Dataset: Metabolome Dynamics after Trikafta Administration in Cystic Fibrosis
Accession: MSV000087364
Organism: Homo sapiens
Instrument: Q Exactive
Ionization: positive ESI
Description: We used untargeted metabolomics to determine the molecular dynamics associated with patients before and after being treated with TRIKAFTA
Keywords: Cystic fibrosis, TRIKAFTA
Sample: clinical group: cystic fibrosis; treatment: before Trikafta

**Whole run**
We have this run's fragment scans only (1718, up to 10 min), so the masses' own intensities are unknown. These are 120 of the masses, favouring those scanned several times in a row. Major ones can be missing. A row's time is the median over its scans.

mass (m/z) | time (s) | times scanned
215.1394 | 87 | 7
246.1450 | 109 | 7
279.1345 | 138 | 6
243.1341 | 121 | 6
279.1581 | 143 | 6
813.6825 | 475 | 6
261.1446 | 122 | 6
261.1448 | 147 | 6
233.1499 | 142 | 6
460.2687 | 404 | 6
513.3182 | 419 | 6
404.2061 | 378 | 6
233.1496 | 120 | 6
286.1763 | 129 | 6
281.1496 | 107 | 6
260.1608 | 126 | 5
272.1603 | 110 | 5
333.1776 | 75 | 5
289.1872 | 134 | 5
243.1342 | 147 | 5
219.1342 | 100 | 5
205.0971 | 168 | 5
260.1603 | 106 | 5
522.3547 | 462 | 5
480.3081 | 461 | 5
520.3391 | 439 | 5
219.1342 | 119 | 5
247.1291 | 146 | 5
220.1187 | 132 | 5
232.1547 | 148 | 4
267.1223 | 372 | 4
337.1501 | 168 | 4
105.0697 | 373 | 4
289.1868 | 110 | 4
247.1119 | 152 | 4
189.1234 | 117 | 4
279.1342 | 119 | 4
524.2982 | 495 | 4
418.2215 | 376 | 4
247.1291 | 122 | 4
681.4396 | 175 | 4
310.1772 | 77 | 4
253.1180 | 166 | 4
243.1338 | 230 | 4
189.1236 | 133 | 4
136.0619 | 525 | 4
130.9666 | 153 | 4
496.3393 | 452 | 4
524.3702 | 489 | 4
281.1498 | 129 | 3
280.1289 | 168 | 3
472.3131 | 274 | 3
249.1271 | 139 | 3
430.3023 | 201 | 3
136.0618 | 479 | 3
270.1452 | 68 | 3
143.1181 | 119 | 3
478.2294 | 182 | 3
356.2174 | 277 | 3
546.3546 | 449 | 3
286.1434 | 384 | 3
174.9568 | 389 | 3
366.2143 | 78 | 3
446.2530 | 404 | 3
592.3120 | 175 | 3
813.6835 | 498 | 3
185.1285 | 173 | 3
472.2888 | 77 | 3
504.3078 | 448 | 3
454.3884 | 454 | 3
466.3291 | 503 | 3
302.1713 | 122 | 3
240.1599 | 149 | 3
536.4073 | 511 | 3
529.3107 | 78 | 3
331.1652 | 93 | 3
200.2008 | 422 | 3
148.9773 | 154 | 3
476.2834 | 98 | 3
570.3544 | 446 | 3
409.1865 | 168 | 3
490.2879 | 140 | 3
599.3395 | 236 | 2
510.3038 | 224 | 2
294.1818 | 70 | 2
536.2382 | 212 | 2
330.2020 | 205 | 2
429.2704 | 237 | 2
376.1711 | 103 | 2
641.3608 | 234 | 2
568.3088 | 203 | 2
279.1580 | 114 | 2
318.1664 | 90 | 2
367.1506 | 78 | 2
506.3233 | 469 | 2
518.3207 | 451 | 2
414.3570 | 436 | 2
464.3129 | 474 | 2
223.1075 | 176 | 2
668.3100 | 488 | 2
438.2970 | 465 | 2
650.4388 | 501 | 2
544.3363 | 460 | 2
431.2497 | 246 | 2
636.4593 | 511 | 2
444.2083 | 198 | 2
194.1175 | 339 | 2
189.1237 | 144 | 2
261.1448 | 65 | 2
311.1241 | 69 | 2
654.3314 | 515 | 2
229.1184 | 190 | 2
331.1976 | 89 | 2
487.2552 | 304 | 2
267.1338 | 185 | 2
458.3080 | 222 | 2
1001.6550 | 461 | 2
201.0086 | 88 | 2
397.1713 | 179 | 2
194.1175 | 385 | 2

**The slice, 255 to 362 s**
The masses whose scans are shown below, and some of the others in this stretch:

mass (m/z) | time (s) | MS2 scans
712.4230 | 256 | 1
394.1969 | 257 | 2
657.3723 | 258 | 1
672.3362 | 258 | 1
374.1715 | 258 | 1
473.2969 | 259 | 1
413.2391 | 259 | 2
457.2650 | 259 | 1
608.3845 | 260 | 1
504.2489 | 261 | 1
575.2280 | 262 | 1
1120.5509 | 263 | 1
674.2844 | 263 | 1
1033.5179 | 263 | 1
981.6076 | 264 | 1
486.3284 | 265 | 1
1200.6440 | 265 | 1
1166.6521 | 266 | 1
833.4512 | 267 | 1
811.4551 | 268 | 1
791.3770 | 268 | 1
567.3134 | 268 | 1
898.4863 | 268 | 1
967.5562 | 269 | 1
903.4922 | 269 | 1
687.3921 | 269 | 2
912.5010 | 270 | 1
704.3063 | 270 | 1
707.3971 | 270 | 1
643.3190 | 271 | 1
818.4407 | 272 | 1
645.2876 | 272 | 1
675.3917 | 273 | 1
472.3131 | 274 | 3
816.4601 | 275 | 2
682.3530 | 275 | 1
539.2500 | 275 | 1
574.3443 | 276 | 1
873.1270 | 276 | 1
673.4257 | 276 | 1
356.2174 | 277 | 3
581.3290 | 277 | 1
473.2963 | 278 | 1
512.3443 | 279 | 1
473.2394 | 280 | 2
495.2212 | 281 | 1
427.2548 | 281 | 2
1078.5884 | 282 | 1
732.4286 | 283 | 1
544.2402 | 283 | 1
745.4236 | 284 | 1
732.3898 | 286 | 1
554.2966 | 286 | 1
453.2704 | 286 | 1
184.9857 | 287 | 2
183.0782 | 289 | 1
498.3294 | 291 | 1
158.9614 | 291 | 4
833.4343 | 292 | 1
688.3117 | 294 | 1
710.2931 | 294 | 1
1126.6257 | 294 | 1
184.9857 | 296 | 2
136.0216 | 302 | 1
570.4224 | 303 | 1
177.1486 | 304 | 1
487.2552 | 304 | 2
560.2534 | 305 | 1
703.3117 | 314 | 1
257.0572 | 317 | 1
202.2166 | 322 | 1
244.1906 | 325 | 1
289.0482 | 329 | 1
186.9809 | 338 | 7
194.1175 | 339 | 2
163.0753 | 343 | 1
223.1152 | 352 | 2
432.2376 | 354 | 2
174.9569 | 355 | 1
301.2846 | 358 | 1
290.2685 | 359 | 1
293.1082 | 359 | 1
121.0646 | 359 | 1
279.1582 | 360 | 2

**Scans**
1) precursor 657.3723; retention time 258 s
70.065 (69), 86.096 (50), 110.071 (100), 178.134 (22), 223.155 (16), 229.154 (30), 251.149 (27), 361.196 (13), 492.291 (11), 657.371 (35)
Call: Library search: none. No formula scored well. Low-mass fragments fit 86.096 C5H12N+, 70.065 C4H8N+. Commonly read as 86.096 (leucine or isoleucine immonium), 70.065 (proline immonium), though other structures fit.

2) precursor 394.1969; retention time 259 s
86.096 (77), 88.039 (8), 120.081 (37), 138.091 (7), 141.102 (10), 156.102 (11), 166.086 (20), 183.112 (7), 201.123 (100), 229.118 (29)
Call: Tentatively Asp-Ile-Phe, CCC(C)C(NC(=O)C(N)CC(=O)O)C(=O)NC(Cc1ccccc1)C(=O)O or a related isomer (C19H27N3O6, [M+H]+). Likely class: Polypeptides.
Peaks: 229.118 C10H17N2O4+; 201.123 C9H17N2O3+; 183.112 C9H15N2O2+; 166.086 C9H12NO2+; 156.102 C8H14NO2+; 141.102 C7H13N2O+; 138.091 C8H12NO+; 120.081 C8H10N+; 88.039 C3H6NO2+; 86.096 C5H12N+

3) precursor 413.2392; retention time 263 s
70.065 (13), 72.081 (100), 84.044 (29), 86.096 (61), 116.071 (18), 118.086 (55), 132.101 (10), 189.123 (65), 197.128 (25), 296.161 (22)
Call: Ion C19H33N4O6+, likely [M+H]+ of C19H32N4O6; structure open. This scan alone may not settle the call.
Peaks: 296.161 C14H22N3O4+; 197.128 C10H17N2O2+; 189.123 C8H17N2O3+; 132.101 C6H14NO2+; 118.086 C5H12NO2+; 116.071 C5H10NO2+; 86.096 C5H12N+; 84.044 C4H6NO+; 72.081 C4H10N+; 70.065 C4H8N+

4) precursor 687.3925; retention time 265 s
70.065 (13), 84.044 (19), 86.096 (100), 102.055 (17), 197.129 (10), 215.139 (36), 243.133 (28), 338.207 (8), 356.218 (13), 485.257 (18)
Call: Ion C31H55N6O11+, likely [M+H]+ of C31H54N6O11; structure open. This scan alone may not settle the call.
Peaks: 485.257 C17H37N6O10+; 356.218 C17H30N3O5+; 338.207 C17H28N3O4+; 243.133 C11H19N2O4+; 215.139 C10H19N2O3+; 197.129 C10H17N2O2+; 102.055 C4H8NO2+; 86.096 C5H12N+; 84.044 C4H6NO+; 70.065 C4H8N+

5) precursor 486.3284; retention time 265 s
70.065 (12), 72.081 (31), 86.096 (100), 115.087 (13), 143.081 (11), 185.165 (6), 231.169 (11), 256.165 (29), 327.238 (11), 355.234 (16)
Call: Tentative composition C23H44N5O6+.
Peaks: 355.234 C17H31N4O4+; 327.238 C16H31N4O3+; 256.165 C12H22N3O3+; 231.169 C11H23N2O3+; 185.165 C10H21N2O+; 143.081 C6H11N2O2+; 115.087 C5H11N2O+; 86.096 C5H12N+; 72.081 C4H10N+; 70.065 C4H8N+
Chance of each structure for C23H43N5O6 [M+H]+: 0.10 CCC(C)C(N)C(=O)NC(C)C(=O)NC(C)C(=O)NC(C(=O)NC(CC(C)C)C(=O)O)C(C)C; 0.07 CCC(C)C(N)C(=O)NC(C)C(=O)NC(C)C(=O)NC(CC(C)C)C(=O)NC(C(=O)O)C(C)C; 0.83 none of these

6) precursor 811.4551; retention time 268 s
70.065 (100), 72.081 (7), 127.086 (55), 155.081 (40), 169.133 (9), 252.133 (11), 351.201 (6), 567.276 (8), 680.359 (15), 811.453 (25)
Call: Tentative composition C37H63N8O12+.
Peaks: 811.453 C37H63N8O12+ precursor; 252.133 C12H18N3O3+; 169.133 C9H17N2O+; 155.081 C7H11N2O2+; 127.086 C6H11N2O+; 72.081 C4H10N+; 70.065 C4H8N+

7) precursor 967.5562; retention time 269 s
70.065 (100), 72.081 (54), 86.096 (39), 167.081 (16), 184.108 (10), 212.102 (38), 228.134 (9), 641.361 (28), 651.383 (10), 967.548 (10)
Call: Tentative composition C43H75N12O13+.
Peaks: 967.548 C43H75N12O13+ precursor; 228.134 C10H18N3O3+; 212.102 C9H14N3O3+; 184.108 C8H14N3O2+; 167.081 C8H11N2O2+; 86.096 C5H12N+; 72.081 C4H10N+; 70.065 C4H8N+

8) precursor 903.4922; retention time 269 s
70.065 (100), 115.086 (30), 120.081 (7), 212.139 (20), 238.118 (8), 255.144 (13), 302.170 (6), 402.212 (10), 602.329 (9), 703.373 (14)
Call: Tentative composition C42H67N10O12+.
Peaks: 238.118 C11H16N3O3+; 212.139 C10H18N3O2+; 120.081 C8H10N+; 115.086 C5H11N2O+; 70.065 C4H8N+

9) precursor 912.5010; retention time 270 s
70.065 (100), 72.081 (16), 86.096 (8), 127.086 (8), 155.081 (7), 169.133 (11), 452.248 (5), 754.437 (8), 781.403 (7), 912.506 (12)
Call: Ion C41H70N9O14+, likely [M+H]+ of C41H69N9O14; structure open. Likely class: Polypeptides.
Peaks: 912.506 C41H70N9O14+ precursor; 781.403 C35H57N8O12+; 169.133 C9H17N2O+; 155.081 C7H11N2O2+; 127.086 C6H11N2O+; 86.096 C5H12N+; 72.081 C4H10N+; 70.065 C4H8N+

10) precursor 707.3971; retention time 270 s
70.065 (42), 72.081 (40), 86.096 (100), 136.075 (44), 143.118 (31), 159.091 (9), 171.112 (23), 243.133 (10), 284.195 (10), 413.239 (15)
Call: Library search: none. No formula scored well. Low-mass fragments fit 159.091 C10H11N2+, 86.096 C5H12N+, 72.081 C4H10N+, 70.065 C4H8N+. Commonly read as 86.096 (leucine or isoleucine immonium), 70.065 (proline immonium), though other structures fit.

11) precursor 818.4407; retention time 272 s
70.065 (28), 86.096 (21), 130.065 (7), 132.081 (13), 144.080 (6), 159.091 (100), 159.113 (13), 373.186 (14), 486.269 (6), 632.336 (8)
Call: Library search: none. No formula scored well. Low-mass fragments fit 159.091 C10H11N2+, 144.080 C10H10N+, 132.081 C9H10N+, 130.065 C9H8N+, 86.096 C5H12N+, 70.065 C4H8N+. Commonly read as 159.091 (tryptophan immonium), 86.096 (leucine or isoleucine immonium), 70.065 (proline immonium), though other structures fit.

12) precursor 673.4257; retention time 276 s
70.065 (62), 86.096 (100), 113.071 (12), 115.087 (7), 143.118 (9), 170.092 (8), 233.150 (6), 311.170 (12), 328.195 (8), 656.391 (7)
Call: Ion C30H57N8O9+, likely [M+H]+ of C30H56N8O9; structure open.
Peaks: 170.092 C7H12N3O2+; 143.118 C7H15N2O+; 115.087 C5H11N2O+; 113.071 C5H9N2O+; 86.096 C5H12N+; 70.065 C4H8N+

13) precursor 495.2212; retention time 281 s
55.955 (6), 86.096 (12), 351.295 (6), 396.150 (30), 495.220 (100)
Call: Ion C24H32N4NaO6+, likely [M+Na]+ of C24H32N4O6; structure open. Likely class: Polypeptides. Another ion of the same compound would help confirm this.
Peaks: 495.220 C24H32N4NaO6+ precursor; 396.150 C19H23N3NaO5+ loss of C5H9NO; 86.096 C5H12N+

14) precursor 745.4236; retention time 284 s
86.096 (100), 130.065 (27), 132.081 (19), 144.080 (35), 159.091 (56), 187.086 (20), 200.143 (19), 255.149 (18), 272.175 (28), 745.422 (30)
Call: Tentative composition C36H57N8O9+.
Peaks: 745.422 C36H57N8O9+ precursor; 272.175 C16H22N3O+; 255.149 C16H19N2O+; 200.143 C14H18N+; 187.086 C11H11N2O+; 159.091 C10H11N2+; 144.080 C10H10N+; 132.081 C9H10N+; 130.065 C9H8N+; 86.096 C5H12N+

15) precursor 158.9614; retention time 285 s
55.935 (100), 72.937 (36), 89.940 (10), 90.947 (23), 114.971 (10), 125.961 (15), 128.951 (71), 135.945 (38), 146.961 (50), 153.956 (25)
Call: Likely salt cluster ion.

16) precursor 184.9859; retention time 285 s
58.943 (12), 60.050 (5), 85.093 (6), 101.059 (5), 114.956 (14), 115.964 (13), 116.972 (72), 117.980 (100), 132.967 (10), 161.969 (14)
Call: Likely inorganic or metal-containing ion.

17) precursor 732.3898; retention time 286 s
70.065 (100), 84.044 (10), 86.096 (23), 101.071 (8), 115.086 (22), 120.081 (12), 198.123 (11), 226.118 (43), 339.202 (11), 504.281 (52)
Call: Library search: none. No formula scored well. Low-mass fragments fit 120.081 C8H10N+, 115.086 C5H11N2O+, 101.071 C4H9N2O+, 86.096 C5H12N+, 84.044 C4H6NO+, 70.065 C4H8N+. Commonly read as 86.096 (leucine or isoleucine immonium), 70.065 (proline immonium), though other structures fit.

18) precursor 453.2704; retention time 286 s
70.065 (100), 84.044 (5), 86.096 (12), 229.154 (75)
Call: Ion C22H37N4O6+, likely [M+H]+ of C22H36N4O6; structure open.
Peaks: 229.154 C11H21N2O3+; 86.096 C5H12N+; 84.044 C4H6NO+; 70.065 C4H8N+

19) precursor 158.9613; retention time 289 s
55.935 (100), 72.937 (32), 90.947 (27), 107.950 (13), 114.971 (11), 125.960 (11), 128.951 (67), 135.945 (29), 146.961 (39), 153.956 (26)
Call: Likely salt cluster ion.

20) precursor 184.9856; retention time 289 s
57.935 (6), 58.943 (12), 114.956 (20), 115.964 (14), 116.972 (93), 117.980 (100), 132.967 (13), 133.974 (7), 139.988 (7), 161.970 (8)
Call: Likely inorganic or metal-containing ion.

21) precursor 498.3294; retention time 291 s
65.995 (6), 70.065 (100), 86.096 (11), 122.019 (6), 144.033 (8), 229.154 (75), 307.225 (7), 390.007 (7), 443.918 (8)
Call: Tentatively CCC(C)C(N)C(=O)NC(C(=O)N1CCCC1C(=O)NC(C(=O)NC(C)C(=O)O)C(C)C)C(C)C or a related isomer (C24H43N5O6, [M+H]+). Likely class: Polypeptides.
Peaks: 229.154 C11H21N2O3+; 86.096 C5H12N+; 70.065 C4H8N+

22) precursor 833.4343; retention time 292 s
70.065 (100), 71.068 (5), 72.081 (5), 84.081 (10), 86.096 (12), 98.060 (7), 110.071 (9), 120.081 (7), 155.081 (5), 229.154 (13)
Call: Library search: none. No formula scored well. Low-mass fragments fit 120.081 C8H10N+, 86.096 C5H12N+, 84.081 C5H10N+, 72.081 C4H10N+, 70.065 C4H8N+. Commonly read as 70.065 (proline immonium), though other structures fit.

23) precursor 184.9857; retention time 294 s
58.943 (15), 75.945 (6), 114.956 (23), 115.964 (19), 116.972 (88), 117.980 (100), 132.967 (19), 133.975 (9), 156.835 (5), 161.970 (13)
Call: Likely inorganic or metal-containing ion.

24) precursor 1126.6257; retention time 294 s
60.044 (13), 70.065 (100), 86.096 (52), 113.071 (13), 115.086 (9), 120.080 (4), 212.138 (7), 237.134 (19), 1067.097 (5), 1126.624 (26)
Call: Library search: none. No formula scored well. Low-mass fragments fit 115.086 C5H11N2O+, 113.071 C5H9N2O+, 86.096 C5H12N+, 70.065 C4H8N+, 60.044 C2H6NO+. Commonly read as 86.096 (leucine or isoleucine immonium), 70.065 (proline immonium), though other structures fit.

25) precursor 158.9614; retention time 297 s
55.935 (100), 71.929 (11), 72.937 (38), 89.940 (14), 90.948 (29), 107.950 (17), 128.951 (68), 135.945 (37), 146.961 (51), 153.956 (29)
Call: Likely salt cluster ion.

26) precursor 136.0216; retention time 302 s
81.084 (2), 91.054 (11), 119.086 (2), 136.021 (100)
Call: Tentative composition C7H6NS+.

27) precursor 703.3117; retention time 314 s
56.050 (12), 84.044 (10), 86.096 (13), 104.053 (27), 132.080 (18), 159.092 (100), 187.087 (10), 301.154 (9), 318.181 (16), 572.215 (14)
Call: Ion C33H47N6O9S+, likely [M+H]+ of C33H46N6O9S; structure open.
Peaks: 572.215 C27H34N5O7S+; 318.181 C17H24N3O3+; 187.087 C11H11N2O+; 159.092 C10H11N2+; 132.080 C9H10N+; 104.053 C4H10NS+; 86.096 C5H12N+; 84.044 C4H6NO+; 56.050 C3H6N+

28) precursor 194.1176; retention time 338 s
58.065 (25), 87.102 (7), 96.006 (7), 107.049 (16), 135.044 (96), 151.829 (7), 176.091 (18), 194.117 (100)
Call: Tentatively (4-carboxyphenyl)methyl-trimethylazanium, C[N+](C)(C)Cc1ccc(C(=O)O)cc1 (C11H16NO2, [M]+).
Peaks: 194.117 C11H16NO2+ precursor; 135.044 C8H7O2+ loss of C3H9N; 107.049 C7H7O+ loss of C4H9NO; 58.065 C3H8N+
Chance of each structure for C11H16NO2 [M]+: 0.56 (4-carboxyphenyl)methyl-trimethylazanium, C[N+](C)(C)Cc1ccc(C(=O)O)cc1; 0.06 (3-carboxyphenyl)methyl-trimethylazanium, C[N+](C)(C)Cc1cccc(C(=O)O)c1; 0.38 none of these

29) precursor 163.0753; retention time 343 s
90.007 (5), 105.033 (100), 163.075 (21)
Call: Ion C10H11O2+, likely [M+H]+ of C10H10O2; structure open.
Peaks: 163.075 C10H11O2+ precursor; 105.033 C7H5O+ loss of C3H6O
Chance of each structure for C10H10O2 [M+H]+: 0.31 Allyl benzoate, C=CCOC(=O)c1ccccc1; 0.08 Benzoylacetone, CC(=O)CC(=O)c1ccccc1; 0.07 1-(7-methoxycyclohepta-1,3,4,6-tetraen-1-yl)ethanone, COC1=CC=C=CC=C1C(C)=O; 0.54 none of these

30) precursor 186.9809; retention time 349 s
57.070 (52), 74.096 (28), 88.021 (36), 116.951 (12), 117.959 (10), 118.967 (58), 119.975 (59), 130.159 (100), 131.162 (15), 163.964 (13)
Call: Likely inorganic or metal-containing ion. This scan alone may not settle the call.

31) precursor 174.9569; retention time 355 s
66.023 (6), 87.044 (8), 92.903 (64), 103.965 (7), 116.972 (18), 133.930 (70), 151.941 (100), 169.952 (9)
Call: Likely inorganic or metal-containing ion.

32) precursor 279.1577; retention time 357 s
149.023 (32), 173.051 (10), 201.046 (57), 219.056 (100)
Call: Composition C16H23O4+; not identified further.

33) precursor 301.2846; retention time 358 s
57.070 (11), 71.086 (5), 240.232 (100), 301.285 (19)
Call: [M+H]+ of C17H36N2O2; probably lauramidopropyl dimethylamine oxide, CCCCCCCCCCCC(=O)NCCC[N+](C)(C)[O-] or a near isomer. Likely class: Fatty Acyls.
Peaks: 301.285 C17H37N2O2+ precursor; 240.232 C15H30NO+ loss of C2H7NO; 71.086 C5H11+; 57.070 C4H9+

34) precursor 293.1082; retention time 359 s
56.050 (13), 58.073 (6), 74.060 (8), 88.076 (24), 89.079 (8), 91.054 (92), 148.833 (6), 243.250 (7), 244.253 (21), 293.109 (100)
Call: Tentative composition C19H18OP+. This scan alone may not settle the call.

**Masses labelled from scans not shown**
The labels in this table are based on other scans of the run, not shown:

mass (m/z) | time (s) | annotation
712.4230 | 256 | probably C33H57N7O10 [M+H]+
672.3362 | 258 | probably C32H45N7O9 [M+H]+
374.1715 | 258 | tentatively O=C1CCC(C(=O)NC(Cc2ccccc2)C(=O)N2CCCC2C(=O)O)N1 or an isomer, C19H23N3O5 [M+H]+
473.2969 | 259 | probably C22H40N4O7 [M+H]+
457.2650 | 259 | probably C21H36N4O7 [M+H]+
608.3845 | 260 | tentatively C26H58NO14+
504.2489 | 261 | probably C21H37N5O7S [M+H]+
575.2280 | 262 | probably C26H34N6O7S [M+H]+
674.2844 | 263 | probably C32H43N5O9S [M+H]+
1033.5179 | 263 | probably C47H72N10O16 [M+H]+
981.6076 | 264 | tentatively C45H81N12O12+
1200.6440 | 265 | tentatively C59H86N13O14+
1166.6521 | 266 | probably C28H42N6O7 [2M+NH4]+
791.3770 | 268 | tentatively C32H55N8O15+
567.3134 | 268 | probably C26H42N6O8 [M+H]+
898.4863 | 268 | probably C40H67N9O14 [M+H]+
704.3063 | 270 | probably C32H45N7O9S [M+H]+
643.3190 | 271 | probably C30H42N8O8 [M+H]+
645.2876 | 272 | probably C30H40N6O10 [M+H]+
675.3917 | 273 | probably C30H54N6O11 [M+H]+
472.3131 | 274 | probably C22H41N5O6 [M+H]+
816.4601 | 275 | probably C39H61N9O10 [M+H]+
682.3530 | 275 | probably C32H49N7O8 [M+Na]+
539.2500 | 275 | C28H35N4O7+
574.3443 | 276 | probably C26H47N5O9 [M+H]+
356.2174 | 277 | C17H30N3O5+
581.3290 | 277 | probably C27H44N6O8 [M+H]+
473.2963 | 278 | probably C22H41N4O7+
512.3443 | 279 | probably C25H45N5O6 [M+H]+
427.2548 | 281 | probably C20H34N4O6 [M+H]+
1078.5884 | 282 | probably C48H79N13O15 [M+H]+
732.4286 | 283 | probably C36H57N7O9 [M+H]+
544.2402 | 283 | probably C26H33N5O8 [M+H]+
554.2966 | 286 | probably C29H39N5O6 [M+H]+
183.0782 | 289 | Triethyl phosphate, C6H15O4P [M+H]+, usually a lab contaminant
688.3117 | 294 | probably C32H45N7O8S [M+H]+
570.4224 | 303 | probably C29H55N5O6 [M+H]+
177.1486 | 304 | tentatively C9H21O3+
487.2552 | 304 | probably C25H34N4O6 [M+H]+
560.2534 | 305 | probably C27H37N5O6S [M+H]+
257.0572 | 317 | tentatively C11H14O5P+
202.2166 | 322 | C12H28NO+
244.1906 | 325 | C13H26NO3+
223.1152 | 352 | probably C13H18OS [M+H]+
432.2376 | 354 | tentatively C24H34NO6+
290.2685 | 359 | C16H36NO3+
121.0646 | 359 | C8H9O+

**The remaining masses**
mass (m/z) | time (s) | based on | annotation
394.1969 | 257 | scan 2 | tentatively Asp-Ile-Phe or an isomer, C19H27N3O6 [M+H]+
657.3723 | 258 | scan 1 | not assigned
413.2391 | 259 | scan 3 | probably C19H32N4O6 [M+H]+
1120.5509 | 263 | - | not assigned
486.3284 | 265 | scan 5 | tentatively C23H44N5O6+
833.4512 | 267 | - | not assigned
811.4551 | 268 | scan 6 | tentatively C37H63N8O12+
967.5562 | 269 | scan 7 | tentatively C43H75N12O13+
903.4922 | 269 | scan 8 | tentatively C42H67N10O12+
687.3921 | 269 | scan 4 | probably C31H54N6O11 [M+H]+
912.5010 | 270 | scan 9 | probably C41H69N9O14 [M+H]+
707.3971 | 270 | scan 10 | not assigned
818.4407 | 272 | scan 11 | not assigned
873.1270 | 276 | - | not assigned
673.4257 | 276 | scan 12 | probably C30H56N8O9 [M+H]+
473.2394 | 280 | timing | probably [M+H]+ of the molecule that gives 495.2212 (C24H32N4O6)
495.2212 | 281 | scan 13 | probably C24H32N4O6 [M+Na]+
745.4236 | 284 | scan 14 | tentatively C36H57N8O9+
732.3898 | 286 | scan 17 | not assigned
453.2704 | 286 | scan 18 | probably C22H36N4O6 [M+H]+
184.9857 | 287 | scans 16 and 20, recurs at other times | probably an inorganic or metal-containing ion (perhaps background, or a peak's tail)
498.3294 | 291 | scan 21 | tentatively CCC(C)C(N)C(=O)NC(C(=O)N1CCCC1C(=O)NC(C(=O)NC(C)C(=O)O)C(C)C)C(C)C or an isomer, C24H43N5O6 [M+H]+
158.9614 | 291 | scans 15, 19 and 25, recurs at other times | probably a salt cluster ion (perhaps background, or a peak's tail)
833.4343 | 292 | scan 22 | not assigned
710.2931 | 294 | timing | probably [M+Na]+ of the molecule that gives 688.3117 (C32H45N7O8S)
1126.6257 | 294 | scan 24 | not assigned
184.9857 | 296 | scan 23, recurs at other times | probably an inorganic or metal-containing ion (perhaps background, or a peak's tail)
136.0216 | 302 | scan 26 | tentatively C7H6NS+
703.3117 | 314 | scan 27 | probably C33H46N6O9S [M+H]+
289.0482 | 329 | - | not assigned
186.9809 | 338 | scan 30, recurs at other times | probably an inorganic or metal-containing ion (perhaps background, or a peak's tail)
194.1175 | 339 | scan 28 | tentatively (4-carboxyphenyl)methyl-trimethylazanium, C11H16NO2 [M]+, usually a lab contaminant
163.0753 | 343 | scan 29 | probably C10H10O2 [M+H]+
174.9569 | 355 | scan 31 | probably an inorganic or metal-containing ion
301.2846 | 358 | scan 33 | likely lauramidopropyl dimethylamine oxide or an isomer, C17H36N2O2 [M+H]+, usually a lab contaminant
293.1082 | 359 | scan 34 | tentatively C19H18OP+
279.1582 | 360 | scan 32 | probably C16H23O4+

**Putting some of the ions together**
- At 281 s, 2 masses probably come from one molecule, C24H32N4O6: 495.2212 [M+Na]+ and 473.2394 [M+H]+.
- At 294 s, 2 masses probably come from one molecule, C32H45N7O8S: 688.3117 [M+H]+ and 710.2931 [M+Na]+.